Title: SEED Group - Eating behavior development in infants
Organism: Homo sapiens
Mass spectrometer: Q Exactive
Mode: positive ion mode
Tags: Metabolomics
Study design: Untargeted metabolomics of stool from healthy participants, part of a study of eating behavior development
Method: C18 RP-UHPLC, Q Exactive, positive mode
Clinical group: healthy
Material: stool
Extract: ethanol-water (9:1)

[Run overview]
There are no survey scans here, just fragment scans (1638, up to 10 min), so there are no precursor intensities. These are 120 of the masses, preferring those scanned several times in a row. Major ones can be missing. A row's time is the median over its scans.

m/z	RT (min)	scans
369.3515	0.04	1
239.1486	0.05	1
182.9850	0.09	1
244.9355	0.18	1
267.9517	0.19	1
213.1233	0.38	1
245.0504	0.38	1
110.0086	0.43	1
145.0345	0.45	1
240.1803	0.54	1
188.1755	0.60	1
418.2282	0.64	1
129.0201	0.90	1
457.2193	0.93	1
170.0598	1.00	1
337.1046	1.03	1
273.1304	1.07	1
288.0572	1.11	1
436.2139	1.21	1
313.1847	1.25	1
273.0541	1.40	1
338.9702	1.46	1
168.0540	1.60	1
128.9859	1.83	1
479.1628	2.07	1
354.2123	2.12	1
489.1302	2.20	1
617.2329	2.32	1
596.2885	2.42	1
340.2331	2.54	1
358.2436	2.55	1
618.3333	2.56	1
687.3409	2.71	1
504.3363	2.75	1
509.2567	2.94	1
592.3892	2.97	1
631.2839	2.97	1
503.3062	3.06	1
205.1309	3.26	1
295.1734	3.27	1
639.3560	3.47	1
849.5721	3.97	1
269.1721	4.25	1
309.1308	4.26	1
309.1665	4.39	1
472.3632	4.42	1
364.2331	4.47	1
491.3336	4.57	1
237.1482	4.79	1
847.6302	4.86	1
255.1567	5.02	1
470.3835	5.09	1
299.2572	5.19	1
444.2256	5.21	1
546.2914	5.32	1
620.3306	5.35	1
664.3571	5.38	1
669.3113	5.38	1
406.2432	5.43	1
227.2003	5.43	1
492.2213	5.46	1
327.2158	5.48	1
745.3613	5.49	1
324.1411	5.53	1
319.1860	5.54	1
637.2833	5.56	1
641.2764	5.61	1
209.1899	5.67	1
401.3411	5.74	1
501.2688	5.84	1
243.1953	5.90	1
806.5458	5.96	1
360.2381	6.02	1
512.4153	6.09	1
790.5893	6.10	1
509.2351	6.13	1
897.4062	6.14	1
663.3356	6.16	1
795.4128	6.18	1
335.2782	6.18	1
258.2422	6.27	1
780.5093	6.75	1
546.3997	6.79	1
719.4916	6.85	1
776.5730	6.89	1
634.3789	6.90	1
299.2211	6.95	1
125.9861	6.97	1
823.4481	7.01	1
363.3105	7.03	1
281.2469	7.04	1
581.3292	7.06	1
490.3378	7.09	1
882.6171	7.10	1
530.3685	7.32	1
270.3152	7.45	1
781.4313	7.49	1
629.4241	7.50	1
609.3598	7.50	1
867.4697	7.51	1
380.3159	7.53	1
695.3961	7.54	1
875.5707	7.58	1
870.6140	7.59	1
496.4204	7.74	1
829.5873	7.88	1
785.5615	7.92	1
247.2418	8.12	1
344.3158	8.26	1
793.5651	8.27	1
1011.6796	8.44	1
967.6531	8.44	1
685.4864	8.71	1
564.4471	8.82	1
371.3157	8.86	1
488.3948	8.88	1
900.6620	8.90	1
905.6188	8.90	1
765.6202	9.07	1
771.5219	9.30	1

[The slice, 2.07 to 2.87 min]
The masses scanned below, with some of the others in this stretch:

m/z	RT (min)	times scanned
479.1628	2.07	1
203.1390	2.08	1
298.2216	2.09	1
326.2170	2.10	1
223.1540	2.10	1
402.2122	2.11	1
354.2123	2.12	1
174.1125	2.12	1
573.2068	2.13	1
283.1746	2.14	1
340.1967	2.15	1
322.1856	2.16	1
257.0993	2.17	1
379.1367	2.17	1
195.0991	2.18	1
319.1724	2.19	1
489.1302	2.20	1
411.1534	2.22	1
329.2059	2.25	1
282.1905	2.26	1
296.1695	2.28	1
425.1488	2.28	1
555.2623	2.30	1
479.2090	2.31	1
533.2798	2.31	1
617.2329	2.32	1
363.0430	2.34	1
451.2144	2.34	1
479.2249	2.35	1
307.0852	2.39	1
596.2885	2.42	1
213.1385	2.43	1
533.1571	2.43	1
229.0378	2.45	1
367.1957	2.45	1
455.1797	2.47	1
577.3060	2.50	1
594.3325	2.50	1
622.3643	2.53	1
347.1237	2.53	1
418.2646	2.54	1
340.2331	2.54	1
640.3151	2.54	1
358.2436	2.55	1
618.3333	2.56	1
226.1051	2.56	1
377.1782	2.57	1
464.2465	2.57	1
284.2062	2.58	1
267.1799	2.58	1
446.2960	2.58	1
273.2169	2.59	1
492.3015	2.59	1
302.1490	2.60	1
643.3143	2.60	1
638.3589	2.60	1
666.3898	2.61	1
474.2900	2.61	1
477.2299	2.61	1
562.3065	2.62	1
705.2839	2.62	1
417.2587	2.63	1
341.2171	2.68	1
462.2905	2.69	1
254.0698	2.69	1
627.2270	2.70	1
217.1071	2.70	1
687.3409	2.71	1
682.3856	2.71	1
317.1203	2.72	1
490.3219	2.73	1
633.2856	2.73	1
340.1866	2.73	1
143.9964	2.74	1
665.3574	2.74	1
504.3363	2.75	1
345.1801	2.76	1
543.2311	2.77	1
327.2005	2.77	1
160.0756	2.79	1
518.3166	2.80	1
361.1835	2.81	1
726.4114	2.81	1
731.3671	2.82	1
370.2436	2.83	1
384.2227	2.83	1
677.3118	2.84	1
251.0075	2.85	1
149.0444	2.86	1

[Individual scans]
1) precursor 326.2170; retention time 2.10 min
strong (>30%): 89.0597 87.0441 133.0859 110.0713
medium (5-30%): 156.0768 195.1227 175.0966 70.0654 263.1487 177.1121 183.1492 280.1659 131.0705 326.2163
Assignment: Ion C14H32NO7+, likely [M+NH4]+ of C14H28O7; structure open.
Peak assignments:
m/z 87.0441 C4H7O2+
m/z 89.0597 C4H9O2+
m/z 131.0705 C6H11O3+
m/z 175.0966 C8H15O4+
m/z 177.1121 C8H17O4+
m/z 195.1227 C8H19O5+
m/z 263.1487 C12H23O6+
m/z 326.2163 precursor
Chance of each structure for C14H28O7 [M+NH4]+:
CCOCCOCCOCCOCCOCCOC(C)=O: 0.13
CCOC(COCCOCCOCCOC(C)=O)OCC (in silico): 0.04
21-Crown-7, C1COCCOCCOCCOCCOCCOCCO1: 0.03
other: 0.80

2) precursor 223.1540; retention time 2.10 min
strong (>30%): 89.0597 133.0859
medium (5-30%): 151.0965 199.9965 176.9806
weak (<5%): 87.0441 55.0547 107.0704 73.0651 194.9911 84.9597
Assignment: Ion C10H23O5+, likely [M+H]+ of C10H22O5; structure open. Class: Organooxygen compounds.
Peak assignments:
m/z 55.0547 C4H7+
m/z 87.0441 C4H7O2+
m/z 89.0597 C4H9O2+
m/z 107.0704 C4H11O3+
m/z 151.0965 C6H15O4+

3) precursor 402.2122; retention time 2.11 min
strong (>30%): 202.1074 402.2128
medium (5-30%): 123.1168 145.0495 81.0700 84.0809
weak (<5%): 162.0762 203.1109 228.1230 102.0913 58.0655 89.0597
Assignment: Ion C19H32NO8+, likely [M+H]+ of C19H31NO8; structure open. Class: Carboxylic acids and derivatives.
Peak assignments:
m/z 81.0700 C6H9+
m/z 84.0809 C5H10N+
m/z 123.1168 C9H15+
m/z 145.0495 C6H9O4+
m/z 162.0762 C6H12NO4+
m/z 202.1074 C9H16NO4+
m/z 402.2128 precursor
Chance of each structure for C19H31NO8 [M+H]+:
CC1(C)CC(OC(=O)CCC(=O)O)CC(C)(C)N1CCOC(=O)CCC(=O)O (in silico): 0.22
other: 0.78

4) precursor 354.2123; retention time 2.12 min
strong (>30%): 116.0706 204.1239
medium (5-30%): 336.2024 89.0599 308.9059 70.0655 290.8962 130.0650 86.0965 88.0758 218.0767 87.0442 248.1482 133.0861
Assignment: Best ion formula, uncertain: C15H32NO8+. This scan alone may not settle the call.
Peak assignments:
m/z 70.0655 C4H8N+
m/z 86.0965 C5H12N+
m/z 87.0442 C4H7O2+
m/z 88.0758 C4H10NO+
m/z 89.0599 C4H9O2+
m/z 116.0706 C5H10NO2+
m/z 130.0650 C9H8N+
m/z 204.1239 C9H18NO4+
m/z 248.1482 C11H22NO5+
m/z 336.2024 C15H30NO7+

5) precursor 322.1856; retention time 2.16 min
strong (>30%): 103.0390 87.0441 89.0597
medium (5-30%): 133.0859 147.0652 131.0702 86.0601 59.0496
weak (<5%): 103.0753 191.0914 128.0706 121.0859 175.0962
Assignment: Best ion formula, uncertain: C14H28NO7+.
Peak assignments:
m/z 59.0496 C3H7O+
m/z 86.0601 C4H8NO+
m/z 87.0441 C4H7O2+
m/z 89.0597 C4H9O2+
m/z 103.0390 C4H7O3+
m/z 103.0753 C5H11O2+
m/z 131.0702 C6H11O3+
m/z 147.0652 C6H11O4+
m/z 191.0914 C8H15O5+

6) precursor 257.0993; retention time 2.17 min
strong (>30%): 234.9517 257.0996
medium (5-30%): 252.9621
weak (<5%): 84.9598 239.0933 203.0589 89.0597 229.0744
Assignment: Best ion formula, uncertain: C10H18NaO6+. Another ion of the same compound would help confirm this. Much of the strong signal is not assigned to this ion.

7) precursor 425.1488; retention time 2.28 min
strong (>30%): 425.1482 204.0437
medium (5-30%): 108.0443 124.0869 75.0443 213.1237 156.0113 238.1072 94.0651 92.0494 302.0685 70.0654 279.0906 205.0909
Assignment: Ion C18H25N4O6S+, likely [M+H]+ of C18H24N4O6S; structure open.
Peak assignments:
m/z 70.0654 C4H8N+
m/z 75.0443 C3H7O2+
m/z 92.0494 C6H6N+
m/z 94.0651 C6H8N+
m/z 108.0443 C6H6NO+
m/z 124.0869 C6H10N3+
m/z 156.0113 C6H6NO2S+
m/z 205.0909 C12H15NS+•
m/z 213.1237 C10H17N2O3+
m/z 238.1072 C12H16NO4+
m/z 279.0906 C12H15N4O2S+
m/z 302.0685 C12H16NO6S+
m/z 425.1482 precursor
Chance of each structure for C18H24N4O6S [M+H]+:
Cc1cc(C)nc(NS(=O)(=O)c2ccc(NC3OC(C)C(O)C(O)C3O)cc2)n1 (in silico): 0.21
other: 0.79

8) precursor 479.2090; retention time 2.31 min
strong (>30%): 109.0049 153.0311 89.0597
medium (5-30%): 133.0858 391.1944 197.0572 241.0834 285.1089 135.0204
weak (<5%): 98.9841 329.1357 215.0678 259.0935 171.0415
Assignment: Ion C19H36NaO12+, likely [M+Na]+ of C19H36O12; structure open. Another ion of the same compound would help confirm this.
Peak assignments:
m/z 89.0597 C4H9O2+

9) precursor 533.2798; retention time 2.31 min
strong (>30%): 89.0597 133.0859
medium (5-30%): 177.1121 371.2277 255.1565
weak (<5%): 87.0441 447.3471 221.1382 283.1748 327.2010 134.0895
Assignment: Ion C22H45O14+, likely [M+H]+ of C22H44O14; structure open. Class: Organooxygen compounds.
Peak assignments:
m/z 87.0441 C4H7O2+
m/z 89.0597 C4H9O2+
m/z 177.1121 C8H17O4+
m/z 371.2277 C16H35O9+
Chance of each structure for C22H44O14 [M+H]+:
OCCOCCOCCOCCOCCOCCOCCOCCOC1OC(CO)C(O)C(O)C1O (in silico): 0.19
other: 0.81

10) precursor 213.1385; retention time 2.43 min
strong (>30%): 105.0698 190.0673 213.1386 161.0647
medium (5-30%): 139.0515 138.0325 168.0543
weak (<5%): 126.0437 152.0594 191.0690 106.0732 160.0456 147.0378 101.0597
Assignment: Best ion formula, uncertain: C14H17N2+. Another ion of the same compound would help confirm this.
Peak assignments:
m/z 105.0698 C8H9+
m/z 213.1386 precursor

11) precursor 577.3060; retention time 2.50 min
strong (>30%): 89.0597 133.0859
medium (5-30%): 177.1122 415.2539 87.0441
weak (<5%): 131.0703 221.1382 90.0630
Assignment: Ion C24H49O15+, likely [M+H]+ of C24H48O15; structure open. Class: Organooxygen compounds.
Peak assignments:
m/z 87.0441 C4H7O2+
m/z 89.0597 C4H9O2+
m/z 177.1122 C8H17O4+
m/z 415.2539 C18H39O10+
Chance of each structure for C24H48O15 [M+H]+:
OCCOCCOCCOCCOCCOCCOCCOCCOCCOC1OC(CO)C(O)C(O)C1O (in silico): 0.22
other: 0.78

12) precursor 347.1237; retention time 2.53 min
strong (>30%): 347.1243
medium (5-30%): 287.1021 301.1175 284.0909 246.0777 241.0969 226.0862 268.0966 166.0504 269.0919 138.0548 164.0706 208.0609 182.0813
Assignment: Ion C17H19N2O6+, likely [M+H]+ of C17H18N2O6; structure open.
Peak assignments:
m/z 138.0548 C7H8NO2+
m/z 164.0706 C9H10NO2+
m/z 166.0504 C8H8NO3+
m/z 182.0813 C9H12NO3+
m/z 208.0609 C10H10NO4+
m/z 226.0862 C14H12NO2+
m/z 241.0969 C14H13N2O2+
m/z 246.0777 C16H10N2O+•
m/z 268.0966 C16H14NO3+
m/z 269.0919 C15H13N2O3+
m/z 284.0909 C16H14NO4+
m/z 287.1021 C15H15N2O4+
m/z 301.1175 C16H17N2O4+
m/z 347.1243 precursor

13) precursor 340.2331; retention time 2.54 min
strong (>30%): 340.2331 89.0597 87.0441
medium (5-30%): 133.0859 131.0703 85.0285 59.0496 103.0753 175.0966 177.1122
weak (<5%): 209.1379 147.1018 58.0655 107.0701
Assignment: Ion formula C15H34NO7+; adduct and structure open. Another ion of the same compound would help confirm this.
Peak assignments:
m/z 58.0655 C3H8N+
m/z 59.0496 C3H7O+
m/z 85.0285 C4H5O2+
m/z 87.0441 C4H7O2+
m/z 89.0597 C4H9O2+
m/z 103.0753 C5H11O2+
m/z 107.0701 C4H11O3+
m/z 131.0703 C6H11O3+
m/z 147.1018 C7H15O3+
m/z 175.0966 C8H15O4+
m/z 177.1122 C8H17O4+
m/z 209.1379 C9H21O5+
m/z 340.2331 precursor

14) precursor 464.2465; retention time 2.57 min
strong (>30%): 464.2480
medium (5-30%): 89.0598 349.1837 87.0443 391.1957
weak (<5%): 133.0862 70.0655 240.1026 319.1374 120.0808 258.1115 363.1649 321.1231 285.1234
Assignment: Best ion formula, uncertain: C20H35N5NaO6+. Another ion of the same compound would help confirm this.
Peak assignments:
m/z 70.0655 C4H8N+
m/z 87.0443 C4H7O2+
m/z 89.0598 C4H9O2+
m/z 120.0808 C8H10N+
m/z 240.1026 C15H14NO2+
m/z 319.1374 C13H20N4NaO4+
m/z 349.1837 C15H26N4NaO4+
m/z 464.2480 precursor

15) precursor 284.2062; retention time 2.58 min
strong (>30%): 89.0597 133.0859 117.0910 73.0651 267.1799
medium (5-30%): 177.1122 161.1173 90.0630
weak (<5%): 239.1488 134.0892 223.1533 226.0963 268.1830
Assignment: Tentatively 3,6,9,12,15-Pentaoxaheptadecan-1-ol, CCOCCOCCOCCOCCOCCO (C12H26O6, [M+NH4]+). Class: Organooxygen compounds.
Peak assignments:
m/z 73.0651 C4H9O+
m/z 89.0597 C4H9O2+
m/z 117.0910 C6H13O2+
m/z 239.1488 C10H23O6+
m/z 267.1799 C12H27O6+
Chance of each structure for C12H26O6 [M+NH4]+:
3,6,9,12,15-Pentaoxaheptadecan-1-ol, CCOCCOCCOCCOCCOCCO: 0.62
other: 0.38

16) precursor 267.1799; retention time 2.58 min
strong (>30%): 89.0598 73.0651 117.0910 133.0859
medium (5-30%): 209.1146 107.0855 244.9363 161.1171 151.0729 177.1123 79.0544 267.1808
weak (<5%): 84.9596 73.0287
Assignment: Appears at about the same time as scan 15, and the two masses fit one molecule, C12H26O6, as [M+NH4]+ there and [M+H]+ here. So this ion is probably C12H27O6+.
Peak assignments:
m/z 73.0287 C3H5O2+
m/z 73.0651 C4H9O+
m/z 79.0544 C6H7+
m/z 89.0598 C4H9O2+
m/z 107.0855 C8H11+
m/z 117.0910 C6H13O2+
m/z 161.1171 C8H17O3+
m/z 177.1123 C8H17O4+
m/z 267.1808 precursor

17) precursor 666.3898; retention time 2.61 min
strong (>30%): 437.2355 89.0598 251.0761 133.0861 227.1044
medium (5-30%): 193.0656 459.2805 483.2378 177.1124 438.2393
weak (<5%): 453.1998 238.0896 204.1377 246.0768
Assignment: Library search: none. No formula scored well. Low-mass fragments fit 89.0598 C4H9O2+. Often a marker: 89.0598 (polyethylene glycol unit); isomers are possible.

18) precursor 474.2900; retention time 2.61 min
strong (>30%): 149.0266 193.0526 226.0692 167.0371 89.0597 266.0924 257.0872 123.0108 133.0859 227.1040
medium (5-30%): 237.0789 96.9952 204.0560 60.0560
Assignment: Ion formula C20H44NO11+; adduct and structure open. This scan alone may not settle the call.
Peak assignments:
m/z 89.0597 C4H9O2+
m/z 257.0872 C8H17O9+

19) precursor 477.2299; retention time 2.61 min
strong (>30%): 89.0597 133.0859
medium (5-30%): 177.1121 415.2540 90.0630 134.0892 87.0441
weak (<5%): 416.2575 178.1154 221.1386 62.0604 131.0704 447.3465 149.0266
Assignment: Best ion formula, uncertain: C21H34N4NaO7+. Another ion of the same compound would help confirm this.
Peak assignments:
m/z 87.0441 C4H7O2+
m/z 89.0597 C4H9O2+
m/z 177.1121 C8H17O4+

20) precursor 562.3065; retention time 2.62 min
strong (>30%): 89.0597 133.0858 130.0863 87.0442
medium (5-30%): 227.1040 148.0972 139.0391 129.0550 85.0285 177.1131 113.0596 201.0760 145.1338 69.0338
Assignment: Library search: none. No formula scored well. Low-mass fragments fit 148.0972 C6H14NO3+, 145.1338 C7H17N2O+, 139.0391 C7H7O3+, 130.0863 C6H12NO2+, 129.0550 C6H9O3+, 113.0596 C6H9O2+, 89.0597 C4H9O2+, 87.0442 C4H7O2+, 85.0285 C4H5O2+, 69.0338 C4H5O+. Often a marker: 89.0597 (polyethylene glycol unit); isomers are possible.

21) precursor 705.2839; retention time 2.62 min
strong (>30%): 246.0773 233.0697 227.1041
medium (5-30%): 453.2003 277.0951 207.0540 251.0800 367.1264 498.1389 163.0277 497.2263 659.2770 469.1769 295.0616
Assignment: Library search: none. No formula scored well. Neutral losses: CH2O2 to 659.2770.

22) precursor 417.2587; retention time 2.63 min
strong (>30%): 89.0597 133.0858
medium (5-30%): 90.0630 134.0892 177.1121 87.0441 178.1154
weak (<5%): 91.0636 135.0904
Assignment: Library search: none. Ranked ion formulas (unconfirmed): C20H37N2O7+, score 0.16. Low-mass fragments fit 89.0597 C4H9O2+, 87.0441 C4H7O2+. Often a marker: 89.0597 (polyethylene glycol unit); isomers are possible.

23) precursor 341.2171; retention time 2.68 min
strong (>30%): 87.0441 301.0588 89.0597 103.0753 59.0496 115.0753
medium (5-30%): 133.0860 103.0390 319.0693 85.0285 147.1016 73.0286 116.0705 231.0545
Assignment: Tentatively COCCOCCOCCOCCOCCOCCOCCO (C15H32O8, [M+H]+). Class: Organooxygen compounds.
Peak assignments:
m/z 59.0496 C3H7O+
m/z 73.0286 C3H5O2+
m/z 85.0285 C4H5O2+
m/z 87.0441 C4H7O2+
m/z 89.0597 C4H9O2+
m/z 103.0390 C4H7O3+
m/z 103.0753 C5H11O2+
m/z 115.0753 C6H11O2+
m/z 147.1016 C7H15O3+
Chance of each structure for C15H32O8 [M+H]+:
COCCOCCOCCOCCOCCOCCOCCO: 0.57
other: 0.43

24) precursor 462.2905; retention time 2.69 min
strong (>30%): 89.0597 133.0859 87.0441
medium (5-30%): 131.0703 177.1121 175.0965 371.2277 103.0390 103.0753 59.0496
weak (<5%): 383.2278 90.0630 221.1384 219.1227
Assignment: [M+NH4]+ of C19H40O11; a weak lead is OCCOCCOCCOCCOCCOCCOCCOCCOCCOCO or something close to it.
Peak assignments:
m/z 59.0496 C3H7O+
m/z 87.0441 C4H7O2+
m/z 89.0597 C4H9O2+
m/z 103.0390 C4H7O3+
m/z 103.0753 C5H11O2+
m/z 131.0703 C6H11O3+
m/z 175.0965 C8H15O4+
m/z 177.1121 C8H17O4+
m/z 371.2277 C16H35O9+

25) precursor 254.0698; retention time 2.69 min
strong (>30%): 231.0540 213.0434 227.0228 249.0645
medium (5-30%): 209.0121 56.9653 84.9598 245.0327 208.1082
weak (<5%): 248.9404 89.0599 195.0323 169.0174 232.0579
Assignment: Reads as metal adduct ion.

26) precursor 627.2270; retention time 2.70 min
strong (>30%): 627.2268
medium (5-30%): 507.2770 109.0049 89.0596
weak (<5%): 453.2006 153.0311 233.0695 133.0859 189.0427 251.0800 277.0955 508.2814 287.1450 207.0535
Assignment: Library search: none. No formula scored well. Low-mass fragments fit 89.0596 C4H9O2+. Often a marker: 89.0596 (polyethylene glycol unit); isomers are possible.

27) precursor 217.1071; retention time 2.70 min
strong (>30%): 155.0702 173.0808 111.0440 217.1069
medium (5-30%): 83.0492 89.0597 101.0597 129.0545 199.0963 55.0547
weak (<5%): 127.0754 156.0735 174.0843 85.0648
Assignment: Tentatively Lactone G (AA-DEG), O=C1CCCCC(=O)OCCOCCO1 (C10H16O5, [M+H]+).
Peak assignments:
m/z 55.0547 C4H7+
m/z 83.0492 C5H7O+
m/z 89.0597 C4H9O2+
m/z 101.0597 C5H9O2+
m/z 111.0440 C6H7O2+
m/z 127.0754 C7H11O2+
m/z 129.0545 C6H9O3+
m/z 155.0702 C8H11O3+
m/z 173.0808 C8H13O4+
m/z 199.0963 C10H15O4+
m/z 217.1069 precursor
Chance of each structure for C10H16O5 [M+H]+:
Lactone G (AA-DEG), O=C1CCCCC(=O)OCCOCCO1: 0.63
other: 0.37

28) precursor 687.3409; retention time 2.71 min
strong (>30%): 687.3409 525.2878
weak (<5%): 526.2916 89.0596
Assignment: Ion C28H56NaO17+, likely [M+Na]+ of C28H56O17; structure open.
Peak assignments:
m/z 525.2878 C22H46NaO12+
m/z 687.3409 precursor
Chance of each structure for C28H56O17 [M+Na]+:
OCCOCCOCCOCCOCCOCCOCCOCCOCCOCCOCCOC1OC(CO)C(O)C(O)C1O (in silico): 0.18
other: 0.82

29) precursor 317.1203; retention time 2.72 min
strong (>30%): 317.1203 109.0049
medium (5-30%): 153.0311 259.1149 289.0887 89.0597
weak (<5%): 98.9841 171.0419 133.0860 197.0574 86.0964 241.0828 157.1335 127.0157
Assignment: Best ion formula, uncertain: C12H22NaO8+.
Peak assignments:
m/z 89.0597 C4H9O2+
m/z 259.1149 C10H20NaO6+
m/z 289.0887 C10H18NaO8+
m/z 317.1203 precursor

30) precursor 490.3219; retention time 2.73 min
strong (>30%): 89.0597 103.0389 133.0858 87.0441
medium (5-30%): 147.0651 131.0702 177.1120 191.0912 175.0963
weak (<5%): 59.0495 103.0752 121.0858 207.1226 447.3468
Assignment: Tentatively COCCOCCOCCOCCOCCOCCOCCOCCOCCOCCO (C21H44O11, [M+NH4]+). Class: Organooxygen compounds.
Peak assignments:
m/z 59.0495 C3H7O+
m/z 87.0441 C4H7O2+
m/z 89.0597 C4H9O2+
m/z 103.0389 C4H7O3+
m/z 103.0752 C5H11O2+
m/z 121.0858 C5H13O3+
m/z 131.0702 C6H11O3+
m/z 147.0651 C6H11O4+
m/z 175.0963 C8H15O4+
m/z 177.1120 C8H17O4+
m/z 191.0912 C8H15O5+
Chance of each structure for C21H44O11 [M+NH4]+:
COCCOCCOCCOCCOCCOCCOCCOCCOCCOCCO: 0.53
other: 0.47

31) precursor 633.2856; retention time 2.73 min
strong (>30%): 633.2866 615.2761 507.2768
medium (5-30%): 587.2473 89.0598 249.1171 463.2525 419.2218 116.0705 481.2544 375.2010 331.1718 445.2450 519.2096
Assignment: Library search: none. Ranked ion formulas (unconfirmed): C28H45N2O14+, score 0.78. Assuming C28H45N2O14+: fragment formulas: 615.2761 C28H43N2O13+, 587.2473 C26H39N2O13+, 481.2544 C24H37N2O8+, 463.2525 C22H39O10+, 445.2450 C22H37O9+, 375.2010 C18H31O8+, 331.1718 C11H27N2O9+, 116.0705 C5H10NO2+, 89.0598 C4H9O2+. Neutral losses: H2O to 615.2761.

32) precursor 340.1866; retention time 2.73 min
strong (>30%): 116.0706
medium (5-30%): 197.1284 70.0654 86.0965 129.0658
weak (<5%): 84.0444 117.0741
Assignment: [M+H]+ of C16H25N3O5; a weak lead is CCC(C)C(NC(=O)C1CCC(=O)N1)C(=O)N1CCCC1C(=O)O or something close to it.
Peak assignments:
m/z 70.0654 C4H8N+
m/z 86.0965 C5H12N+
m/z 116.0706 C5H10NO2+
m/z 129.0658 C5H9N2O2+
m/z 197.1284 C10H17N2O2+

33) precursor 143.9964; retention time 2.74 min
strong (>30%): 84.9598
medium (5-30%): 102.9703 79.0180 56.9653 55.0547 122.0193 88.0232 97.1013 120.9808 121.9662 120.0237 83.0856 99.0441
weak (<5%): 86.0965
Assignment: Reads as inorganic or metal-containing ion.

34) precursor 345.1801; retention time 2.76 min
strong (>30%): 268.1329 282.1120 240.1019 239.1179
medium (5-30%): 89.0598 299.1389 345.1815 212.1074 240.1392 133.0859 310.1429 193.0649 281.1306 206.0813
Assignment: Ion formula C19H25N2O4+; adduct and structure open.
Peak assignments:
m/z 206.0813 C11H12NO3+
m/z 212.1074 C14H14NO+
m/z 239.1179 C15H15N2O+
m/z 240.1019 C15H14NO2+
m/z 240.1392 C16H18NO+
m/z 268.1329 C17H18NO2+
m/z 282.1120 C17H16NO3+
m/z 299.1389 C17H19N2O3+
m/z 310.1429 C19H20NO3+
m/z 345.1815 precursor

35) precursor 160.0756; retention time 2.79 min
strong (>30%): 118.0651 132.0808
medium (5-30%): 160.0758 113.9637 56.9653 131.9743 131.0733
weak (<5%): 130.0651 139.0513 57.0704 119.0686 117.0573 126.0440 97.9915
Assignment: Tentatively Indole-3-acetaldehyde, O=CCc1c[nH]c2ccccc12 (C10H9NO, [M+H]+). This scan alone may not settle the call.
Peak assignments:
m/z 118.0651 C8H8N+
m/z 130.0651 C9H8N+
m/z 132.0808 C9H10N+
m/z 160.0758 precursor
Chance of each structure for C10H9NO [M+H]+:
Indole-3-acetaldehyde, O=CCc1c[nH]c2ccccc12: 0.54
other: 0.46

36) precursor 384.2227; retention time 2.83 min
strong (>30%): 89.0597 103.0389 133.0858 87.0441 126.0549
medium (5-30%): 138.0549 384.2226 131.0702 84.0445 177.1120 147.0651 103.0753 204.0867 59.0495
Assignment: Ion formula C16H34NO9+; adduct and structure open.
Peak assignments:
m/z 59.0495 C3H7O+
m/z 87.0441 C4H7O2+
m/z 89.0597 C4H9O2+
m/z 103.0389 C4H7O3+
m/z 103.0753 C5H11O2+
m/z 131.0702 C6H11O3+
m/z 147.0651 C6H11O4+
m/z 177.1120 C8H17O4+
m/z 204.0867 C8H14NO5+
m/z 384.2226 precursor

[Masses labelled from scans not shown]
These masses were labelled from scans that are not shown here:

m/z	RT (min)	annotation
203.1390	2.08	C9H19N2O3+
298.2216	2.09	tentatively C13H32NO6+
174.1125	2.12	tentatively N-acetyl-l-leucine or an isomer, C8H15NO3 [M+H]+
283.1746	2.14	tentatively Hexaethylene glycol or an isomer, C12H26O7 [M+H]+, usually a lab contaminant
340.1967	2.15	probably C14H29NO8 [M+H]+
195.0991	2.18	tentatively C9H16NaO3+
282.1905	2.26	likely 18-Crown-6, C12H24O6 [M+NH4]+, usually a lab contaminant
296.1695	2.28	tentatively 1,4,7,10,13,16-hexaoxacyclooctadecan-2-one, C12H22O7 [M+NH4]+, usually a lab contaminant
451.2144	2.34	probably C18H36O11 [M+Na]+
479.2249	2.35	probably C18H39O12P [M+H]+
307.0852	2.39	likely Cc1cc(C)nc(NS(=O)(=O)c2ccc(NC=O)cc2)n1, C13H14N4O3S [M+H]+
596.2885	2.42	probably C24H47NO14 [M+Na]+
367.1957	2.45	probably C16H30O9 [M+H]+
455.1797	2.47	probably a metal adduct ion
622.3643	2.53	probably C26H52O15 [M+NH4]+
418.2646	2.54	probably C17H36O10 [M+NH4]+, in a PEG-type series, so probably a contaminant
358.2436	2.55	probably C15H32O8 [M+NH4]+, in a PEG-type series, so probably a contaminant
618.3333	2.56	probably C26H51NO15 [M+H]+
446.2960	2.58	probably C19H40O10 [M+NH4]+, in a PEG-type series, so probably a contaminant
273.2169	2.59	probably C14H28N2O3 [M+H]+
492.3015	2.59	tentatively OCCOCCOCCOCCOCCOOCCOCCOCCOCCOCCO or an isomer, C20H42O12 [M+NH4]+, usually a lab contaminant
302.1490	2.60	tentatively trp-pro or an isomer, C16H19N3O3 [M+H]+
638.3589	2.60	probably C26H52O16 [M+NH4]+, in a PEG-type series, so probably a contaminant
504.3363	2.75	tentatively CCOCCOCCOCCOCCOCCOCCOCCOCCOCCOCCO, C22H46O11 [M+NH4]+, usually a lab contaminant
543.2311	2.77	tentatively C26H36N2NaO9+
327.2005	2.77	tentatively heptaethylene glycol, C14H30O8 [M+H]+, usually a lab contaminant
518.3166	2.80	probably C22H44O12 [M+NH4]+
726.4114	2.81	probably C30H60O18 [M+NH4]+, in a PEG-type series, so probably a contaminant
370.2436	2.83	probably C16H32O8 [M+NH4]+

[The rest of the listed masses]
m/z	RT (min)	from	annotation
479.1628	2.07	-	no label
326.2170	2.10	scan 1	probably C14H28O7 [M+NH4]+
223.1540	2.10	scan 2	probably C10H22O5 [M+H]+
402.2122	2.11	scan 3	probably C19H31NO8 [M+H]+
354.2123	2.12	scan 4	tentatively C15H32NO8+
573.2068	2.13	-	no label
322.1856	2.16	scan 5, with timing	probably [M+H-H2O]+ of the molecule that gives 340.1967 (C14H29NO8)
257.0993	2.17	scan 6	tentatively C10H18NaO6+ (the spectrum may be mixed)
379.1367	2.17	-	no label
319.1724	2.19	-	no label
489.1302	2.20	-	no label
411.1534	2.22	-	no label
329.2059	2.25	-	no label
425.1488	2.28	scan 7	probably C18H24N4O6S [M+H]+
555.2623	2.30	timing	probably [M+Na]+ of the molecule that gives 533.2798 (C22H44O14)
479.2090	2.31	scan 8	probably C19H36O12 [M+Na]+
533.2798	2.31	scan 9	probably C22H44O14 [M+H]+
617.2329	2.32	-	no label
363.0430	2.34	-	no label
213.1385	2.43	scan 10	tentatively C14H17N2+
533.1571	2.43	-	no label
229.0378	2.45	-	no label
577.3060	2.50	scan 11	probably C24H48O15 [M+H]+
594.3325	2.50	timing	probably [M+NH4]+ of the molecule that gives 577.3060 (C24H48O15)
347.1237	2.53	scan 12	probably C17H18N2O6 [M+H]+
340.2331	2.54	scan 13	probably C15H34NO7+
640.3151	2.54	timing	probably [M+Na]+ of the molecule that gives 618.3333 (C26H51NO15)
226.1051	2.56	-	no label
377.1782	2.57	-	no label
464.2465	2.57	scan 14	tentatively C20H35N5NaO6+
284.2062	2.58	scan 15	tentatively 3,6,9,12,15-Pentaoxaheptadecan-1-ol, C12H26O6 [M+NH4]+, usually a lab contaminant
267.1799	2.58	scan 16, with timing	probably [M+H]+ of the molecule that gives 284.2062 (tentatively 3,6,9,12,15-Pentaoxaheptadecan-1-ol), usually a lab contaminant
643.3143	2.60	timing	probably [M+Na]+ of the molecule that gives 638.3589 (C26H52O16), in a PEG-type series, so probably a contaminant
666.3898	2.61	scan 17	no label
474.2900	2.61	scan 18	probably C20H44NO11+
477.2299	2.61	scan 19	tentatively C21H34N4NaO7+
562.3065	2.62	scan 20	no label
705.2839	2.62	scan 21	no label
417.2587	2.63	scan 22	no label
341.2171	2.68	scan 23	tentatively COCCOCCOCCOCCOCCOCCOCCO, C15H32O8 [M+H]+, usually a lab contaminant
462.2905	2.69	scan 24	tentatively OCCOCCOCCOCCOCCOCCOCCOCCOCCOCO or an isomer, C19H40O11 [M+NH4]+, usually a lab contaminant
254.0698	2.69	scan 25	probably a metal adduct ion
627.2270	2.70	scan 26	no label
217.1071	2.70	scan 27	tentatively Lactone G (AA-DEG), C10H16O5 [M+H]+, usually a lab contaminant
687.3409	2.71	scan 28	probably C28H56O17 [M+Na]+, in a PEG-type series, so probably a contaminant
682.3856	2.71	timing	probably [M+NH4]+ of the molecule that gives 687.3409 (C28H56O17), in a PEG-type series, so probably a contaminant
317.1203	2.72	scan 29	tentatively C12H22NaO8+
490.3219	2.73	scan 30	tentatively COCCOCCOCCOCCOCCOCCOCCOCCOCCOCCO, C21H44O11 [M+NH4]+, usually a lab contaminant
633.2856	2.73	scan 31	no label
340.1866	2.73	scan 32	tentatively CCC(C)C(NC(=O)C1CCC(=O)N1)C(=O)N1CCCC1C(=O)O or an isomer, C16H25N3O5 [M+H]+
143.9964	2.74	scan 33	probably an inorganic or metal-containing ion
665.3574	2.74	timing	probably [M+H]+ of the molecule that gives 687.3409 (C28H56O17), in a PEG-type series, so probably a contaminant
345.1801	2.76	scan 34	C19H25N2O4+
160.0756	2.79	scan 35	tentatively Indole-3-acetaldehyde, C10H9NO [M+H]+
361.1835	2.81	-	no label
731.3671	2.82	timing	probably [M+Na]+ of the molecule that gives 726.4114 (C30H60O18), in a PEG-type series, so probably a contaminant
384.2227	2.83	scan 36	C16H34NO9+
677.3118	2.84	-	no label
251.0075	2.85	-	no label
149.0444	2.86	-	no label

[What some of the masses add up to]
- At 2.15 min, 2 masses probably come from one molecule, C14H29NO8: 340.1967 [M+H]+ and 322.1856 [M+H-H2O]+.
- At 2.31 min, 2 masses probably come from one molecule, C22H44O14: 533.2798 [M+H]+ and 555.2623 [M+Na]+.
- At 2.50 min, 2 masses probably come from one molecule, C24H48O15: 577.3060 [M+H]+ and 594.3325 [M+NH4]+.
- At 2.56 min, 2 masses probably come from one molecule, C26H51NO15: 618.3333 [M+H]+ and 640.3151 [M+Na]+.
- At 2.58 min, 2 masses probably come from one molecule, tentatively 3,6,9,12,15-Pentaoxaheptadecan-1-ol (C12H26O6), usually a lab contaminant: 284.2062 [M+NH4]+ and 267.1799 [M+H]+.
- At 2.60 min, 2 masses probably come from one molecule, C26H52O16, in a PEG-type series, so probably a contaminant: 638.3589 [M+NH4]+ and 643.3143 [M+Na]+.
- At 2.71 min, 3 masses probably come from one molecule, C28H56O17, in a PEG-type series, so probably a contaminant: 687.3409 [M+Na]+, 665.3574 [M+H]+ and 682.3856 [M+NH4]+.
- At 2.81 min, 2 masses probably come from one molecule, C30H60O18, in a PEG-type series, so probably a contaminant: 726.4114 [M+NH4]+ and 731.3671 [M+Na]+.